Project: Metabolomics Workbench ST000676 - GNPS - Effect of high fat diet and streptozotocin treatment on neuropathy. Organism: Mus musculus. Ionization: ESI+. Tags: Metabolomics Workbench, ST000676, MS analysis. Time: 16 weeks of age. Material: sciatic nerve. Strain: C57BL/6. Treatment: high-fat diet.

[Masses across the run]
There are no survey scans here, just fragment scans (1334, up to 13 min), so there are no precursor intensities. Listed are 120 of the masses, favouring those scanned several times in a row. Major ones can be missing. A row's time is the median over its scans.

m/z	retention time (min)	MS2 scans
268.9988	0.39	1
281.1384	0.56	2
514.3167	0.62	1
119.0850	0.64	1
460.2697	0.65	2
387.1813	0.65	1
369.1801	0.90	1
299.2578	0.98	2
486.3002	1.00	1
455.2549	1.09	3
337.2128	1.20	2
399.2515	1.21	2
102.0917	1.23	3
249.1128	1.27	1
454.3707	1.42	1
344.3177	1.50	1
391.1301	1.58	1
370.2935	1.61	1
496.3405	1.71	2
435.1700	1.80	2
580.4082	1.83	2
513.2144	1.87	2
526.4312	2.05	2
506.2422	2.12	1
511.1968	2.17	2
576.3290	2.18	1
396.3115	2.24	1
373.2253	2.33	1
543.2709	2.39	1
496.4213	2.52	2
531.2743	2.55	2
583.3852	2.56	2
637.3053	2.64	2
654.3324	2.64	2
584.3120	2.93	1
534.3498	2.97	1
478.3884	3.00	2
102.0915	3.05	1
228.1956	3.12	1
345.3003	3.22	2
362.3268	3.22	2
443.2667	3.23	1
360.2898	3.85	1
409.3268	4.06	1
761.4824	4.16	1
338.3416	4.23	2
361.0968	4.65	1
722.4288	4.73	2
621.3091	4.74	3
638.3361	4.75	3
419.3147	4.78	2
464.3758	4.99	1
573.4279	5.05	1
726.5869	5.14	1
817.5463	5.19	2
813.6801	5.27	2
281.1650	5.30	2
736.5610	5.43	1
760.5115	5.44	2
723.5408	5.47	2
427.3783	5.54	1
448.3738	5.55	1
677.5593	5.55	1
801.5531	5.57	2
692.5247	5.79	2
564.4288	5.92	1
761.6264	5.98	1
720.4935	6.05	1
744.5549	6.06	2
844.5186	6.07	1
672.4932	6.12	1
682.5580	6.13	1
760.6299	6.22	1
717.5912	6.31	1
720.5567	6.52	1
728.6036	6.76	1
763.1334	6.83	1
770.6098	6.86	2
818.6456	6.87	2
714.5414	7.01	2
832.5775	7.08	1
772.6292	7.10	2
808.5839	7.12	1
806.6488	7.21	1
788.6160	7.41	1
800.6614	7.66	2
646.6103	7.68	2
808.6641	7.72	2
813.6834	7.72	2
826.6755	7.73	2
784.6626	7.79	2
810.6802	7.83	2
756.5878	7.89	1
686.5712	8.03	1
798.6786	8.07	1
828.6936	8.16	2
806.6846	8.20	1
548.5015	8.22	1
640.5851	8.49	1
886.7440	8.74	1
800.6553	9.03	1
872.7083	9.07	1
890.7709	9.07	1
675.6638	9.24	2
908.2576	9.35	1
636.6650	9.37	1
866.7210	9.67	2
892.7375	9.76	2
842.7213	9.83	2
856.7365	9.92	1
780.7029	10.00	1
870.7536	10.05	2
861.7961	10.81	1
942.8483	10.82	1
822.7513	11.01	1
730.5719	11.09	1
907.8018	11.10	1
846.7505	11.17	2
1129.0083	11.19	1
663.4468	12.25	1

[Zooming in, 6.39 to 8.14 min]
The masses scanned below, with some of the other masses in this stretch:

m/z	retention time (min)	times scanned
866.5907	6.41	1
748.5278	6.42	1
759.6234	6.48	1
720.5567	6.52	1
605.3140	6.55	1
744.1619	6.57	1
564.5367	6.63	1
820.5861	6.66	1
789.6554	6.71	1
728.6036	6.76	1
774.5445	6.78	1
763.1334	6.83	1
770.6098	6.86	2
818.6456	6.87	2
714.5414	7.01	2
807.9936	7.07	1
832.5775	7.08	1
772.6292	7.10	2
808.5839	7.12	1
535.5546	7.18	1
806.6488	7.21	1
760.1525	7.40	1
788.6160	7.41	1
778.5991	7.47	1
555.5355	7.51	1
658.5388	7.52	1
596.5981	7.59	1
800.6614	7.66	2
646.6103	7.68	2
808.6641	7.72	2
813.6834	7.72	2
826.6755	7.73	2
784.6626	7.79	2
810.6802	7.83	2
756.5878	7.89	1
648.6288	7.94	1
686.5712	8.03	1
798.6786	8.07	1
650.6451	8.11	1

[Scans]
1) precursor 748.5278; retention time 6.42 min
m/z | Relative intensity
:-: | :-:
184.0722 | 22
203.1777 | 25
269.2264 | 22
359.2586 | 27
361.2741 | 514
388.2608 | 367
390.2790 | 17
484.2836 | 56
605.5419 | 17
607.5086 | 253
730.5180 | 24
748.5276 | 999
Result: Tentatively the lipid PE O-38:7 (C43H74NO7P, [M+H]+). Confidence 0.58.
Assigned peaks: 184.0722 = C5H15NO4P+; 269.2264 = C20H29+; 359.2586 = C23H35O3+; 361.2741 = C23H37O3+; 484.2836 = C25H43NO6P+; 607.5086 = C41H67O3+; 730.5180 = C43H73NO6P+ loss of H2O; 748.5276 = C43H75NO7P+ precursor

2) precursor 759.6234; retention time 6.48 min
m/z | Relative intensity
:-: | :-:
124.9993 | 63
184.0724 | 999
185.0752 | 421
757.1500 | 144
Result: Tentative composition C43H86N2O6P+. What was isolated is the M+2 isotope of that ion. Confidence 0.53.

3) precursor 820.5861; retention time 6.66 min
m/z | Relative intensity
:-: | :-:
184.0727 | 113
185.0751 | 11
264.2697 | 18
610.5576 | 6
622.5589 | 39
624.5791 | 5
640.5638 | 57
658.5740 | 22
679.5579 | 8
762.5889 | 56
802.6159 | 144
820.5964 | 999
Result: Ion formula C47H83NO8P+; adduct and structure open. Confidence 0.95. Likely class: Glycerophospholipids.
Assigned peaks: 184.0727 = C5H15NO4P+; 264.2697 = C18H34N+; 640.5638 = C42H74NO3+; 658.5740 = C42H76NO4+

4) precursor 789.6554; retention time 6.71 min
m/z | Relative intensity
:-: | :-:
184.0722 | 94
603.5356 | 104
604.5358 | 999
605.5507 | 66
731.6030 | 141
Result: Tentative composition C45H91NO7P+. What was isolated is the M+1 isotope of that ion.

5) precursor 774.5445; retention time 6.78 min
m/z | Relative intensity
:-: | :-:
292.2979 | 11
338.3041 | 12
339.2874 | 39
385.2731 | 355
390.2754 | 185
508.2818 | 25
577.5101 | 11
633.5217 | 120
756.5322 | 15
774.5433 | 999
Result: Ion C45H77NO7P+, likely [M+H]+ of C45H76NO7P; structure open. Confidence 1.00. Likely class: Glycerophospholipids.
Assigned peaks: 339.2874 = C21H39O3+; 390.2754 = C20H41NO4P+; 508.2818 = C27H43NO6P+; 756.5322 = C45H75NO6P+ loss of H2O; 774.5433 = C45H77NO7P+ precursor

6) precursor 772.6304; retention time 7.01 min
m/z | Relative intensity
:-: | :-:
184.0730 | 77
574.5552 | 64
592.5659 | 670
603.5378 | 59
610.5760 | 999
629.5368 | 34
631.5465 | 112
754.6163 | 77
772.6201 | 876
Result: Ion C44H86NO9+, likely [M+H]+ of C44H85NO9; structure open. Confidence 0.98. Likely class: Sphingolipids.
Assigned peaks: 574.5552 = C38H72NO2+; 592.5659 = C38H74NO3+; 610.5760 = C38H76NO4+; 631.5465 = C37H75O7+; 754.6163 = C44H84NO8+ loss of H2O; 772.6201 = C44H86NO9+ precursor

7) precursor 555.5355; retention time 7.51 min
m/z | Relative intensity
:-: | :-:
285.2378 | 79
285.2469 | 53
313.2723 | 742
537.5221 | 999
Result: Tentative composition C35H71O4+. Confidence 0.89. Likely class: Glycerolipids. This scan alone may not settle the call.
Assigned peaks: 313.2723 = C19H37O3+; 537.5221 = C35H69O3+ loss of H2O

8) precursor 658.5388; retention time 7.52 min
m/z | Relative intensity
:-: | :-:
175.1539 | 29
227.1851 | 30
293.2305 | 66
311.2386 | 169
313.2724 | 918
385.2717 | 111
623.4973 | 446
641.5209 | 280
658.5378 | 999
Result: Level 3: DG 16:0_22:6 | C41H68O5 | [M+NH4]+. Chain lengths come from the fragments; sn-positions and double-bond positions are open.
Assigned peaks: 293.2305 = C15H33O5+; 311.2386 = C22H31O+; 313.2724 = C19H37O3+; 385.2717 = C25H37O3+; 658.5378 = C41H72NO5+ precursor

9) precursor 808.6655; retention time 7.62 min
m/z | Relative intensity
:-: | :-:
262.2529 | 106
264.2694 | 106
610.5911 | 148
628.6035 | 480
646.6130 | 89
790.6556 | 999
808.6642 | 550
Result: Ion C48H90NO8+, likely [M+H]+ of C48H89NO8; structure open. Confidence 0.99. Likely class: Sphingolipids.
Assigned peaks: 262.2529 = C18H32N+; 264.2694 = C18H34N+; 610.5911 = C42H76NO+; 628.6035 = C42H78NO2+; 646.6130 = C42H80NO3+; 790.6556 = C48H88NO7+ loss of H2O; 808.6642 = C48H90NO8+ precursor

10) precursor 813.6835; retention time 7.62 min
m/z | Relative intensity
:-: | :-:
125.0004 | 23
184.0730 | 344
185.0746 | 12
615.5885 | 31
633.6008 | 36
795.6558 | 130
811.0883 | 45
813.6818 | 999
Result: [M+H]+ of SM 42:2;O2, C47H93N2O6P (rule-based lipid annotation). Sum composition; the individual chains are not resolved.
Assigned peaks: 125.0004 = C2H6O4P+; 184.0730 = C5H15NO4P+; 813.6818 = C47H94N2O6P+ precursor

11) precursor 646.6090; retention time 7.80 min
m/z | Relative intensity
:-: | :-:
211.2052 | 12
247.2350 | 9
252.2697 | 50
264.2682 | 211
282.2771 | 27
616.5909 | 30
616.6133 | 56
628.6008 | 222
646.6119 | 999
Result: ceramide; Cer 18:1;O2/24:2; C42H79NO3; [M+H]+. Double-bond positions are not determined.
Assigned peaks: 211.2052 = C14H27O+; 252.2697 = C17H34N+; 264.2682 = C18H34N+; 282.2771 = C18H36NO+; 628.6008 = C42H78NO2+ loss of H2O; 646.6119 = C42H80NO3+ precursor

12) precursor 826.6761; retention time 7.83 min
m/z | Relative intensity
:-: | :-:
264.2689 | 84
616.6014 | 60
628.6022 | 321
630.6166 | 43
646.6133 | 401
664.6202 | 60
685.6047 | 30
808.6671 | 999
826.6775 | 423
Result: Ion C48H92NO9+, likely [M+H]+ of C48H91NO9; structure open. Confidence 0.99.
Assigned peaks: 264.2689 = C18H34N+; 616.6014 = C41H78NO2+; 628.6022 = C42H78NO2+; 630.6166 = C42H80NO2+; 646.6133 = C42H80NO3+; 664.6202 = C42H82NO4+; 808.6671 = C48H90NO8+ loss of H2O; 826.6775 = C48H92NO9+ precursor

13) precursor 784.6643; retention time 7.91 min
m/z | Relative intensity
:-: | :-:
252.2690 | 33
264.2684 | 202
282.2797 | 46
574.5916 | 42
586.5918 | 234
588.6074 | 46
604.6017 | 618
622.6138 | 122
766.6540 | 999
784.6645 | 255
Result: Ion C46H90NO8+, likely [M+H]+ of C46H89NO8; structure open. Confidence 1.00. Likely class: Sphingolipids.
Assigned peaks: 264.2684 = C18H34N+; 282.2797 = C18H36NO+; 574.5916 = C39H76NO+; 586.5918 = C40H76NO+; 588.6074 = C40H78NO+; 604.6017 = C40H78NO2+; 622.6138 = C40H80NO3+; 766.6540 = C46H88NO7+ loss of H2O; 784.6645 = C46H90NO8+ precursor

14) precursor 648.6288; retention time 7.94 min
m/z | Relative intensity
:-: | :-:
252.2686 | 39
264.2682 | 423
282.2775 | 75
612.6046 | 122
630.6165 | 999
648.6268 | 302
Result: ceramide; Cer 18:1;O2/24:1; C42H81NO3; [M+H]+.
Assigned peaks: 264.2682 = C18H34N+; 282.2775 = C18H36NO+; 612.6046 = C42H78NO+ loss of 2 H2O; 630.6165 = C42H80NO2+ loss of H2O; 648.6268 = C42H82NO3+ precursor

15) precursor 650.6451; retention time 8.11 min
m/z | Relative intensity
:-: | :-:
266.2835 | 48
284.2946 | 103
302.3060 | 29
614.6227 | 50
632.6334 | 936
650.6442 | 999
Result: Ion formula C42H84NO3+; adduct and structure open. Confidence 0.99. Likely class: Sphingolipids.
Assigned peaks: 266.2835 = C18H36N+; 284.2946 = C18H38NO+; 614.6227 = C42H80NO+ loss of 2 H2O; 632.6334 = C42H82NO2+ loss of H2O; 650.6442 = C42H84NO3+ precursor

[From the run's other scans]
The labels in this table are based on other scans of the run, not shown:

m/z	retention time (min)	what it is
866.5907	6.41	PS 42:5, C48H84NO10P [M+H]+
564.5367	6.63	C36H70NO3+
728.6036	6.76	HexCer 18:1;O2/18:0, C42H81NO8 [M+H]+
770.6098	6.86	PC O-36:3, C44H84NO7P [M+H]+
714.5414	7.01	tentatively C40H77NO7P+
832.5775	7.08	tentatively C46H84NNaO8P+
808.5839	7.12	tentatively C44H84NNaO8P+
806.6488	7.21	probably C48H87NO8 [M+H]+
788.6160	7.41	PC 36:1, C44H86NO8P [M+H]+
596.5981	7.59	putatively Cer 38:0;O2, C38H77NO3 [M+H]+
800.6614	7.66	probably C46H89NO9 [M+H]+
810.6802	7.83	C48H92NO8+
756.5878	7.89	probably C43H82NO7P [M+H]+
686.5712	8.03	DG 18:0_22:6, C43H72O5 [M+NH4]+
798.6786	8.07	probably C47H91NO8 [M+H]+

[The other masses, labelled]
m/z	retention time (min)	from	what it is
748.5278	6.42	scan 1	tentatively PE O-38:7, C43H74NO7P [M+H]+
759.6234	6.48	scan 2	perhaps an isotope peak of C43H86N2O6P+
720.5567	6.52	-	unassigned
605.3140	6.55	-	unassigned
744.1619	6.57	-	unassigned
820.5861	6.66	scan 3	C47H83NO8P+
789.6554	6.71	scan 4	perhaps an isotope peak of C45H91NO7P+
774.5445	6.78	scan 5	probably C45H76NO7P [M+H]+
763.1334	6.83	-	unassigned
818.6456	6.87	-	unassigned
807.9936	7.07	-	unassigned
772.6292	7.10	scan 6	probably C44H85NO9 [M+H]+
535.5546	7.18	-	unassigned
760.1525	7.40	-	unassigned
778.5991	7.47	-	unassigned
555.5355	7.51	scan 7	tentatively C35H71O4+
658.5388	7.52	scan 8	DG 16:0_22:6, C41H68O5 [M+NH4]+
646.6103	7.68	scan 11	Cer 18:1;O2/24:2, C42H79NO3 [M+H]+
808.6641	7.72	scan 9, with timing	probably [M+H-H2O]+ of the molecule that gives 826.6755 (C48H91NO9)
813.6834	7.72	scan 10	SM 42:2;O2, C47H93N2O6P [M+H]+
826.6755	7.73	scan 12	probably C48H91NO9 [M+H]+
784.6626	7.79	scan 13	probably C46H89NO8 [M+H]+
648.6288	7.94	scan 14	Cer 18:1;O2/24:1, C42H81NO3 [M+H]+
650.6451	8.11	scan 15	C42H84NO3+

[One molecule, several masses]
- At 7.73 min, 2 masses probably come from one molecule, C48H91NO9: 826.6755 [M+H]+ and 808.6641 [M+H-H2O]+.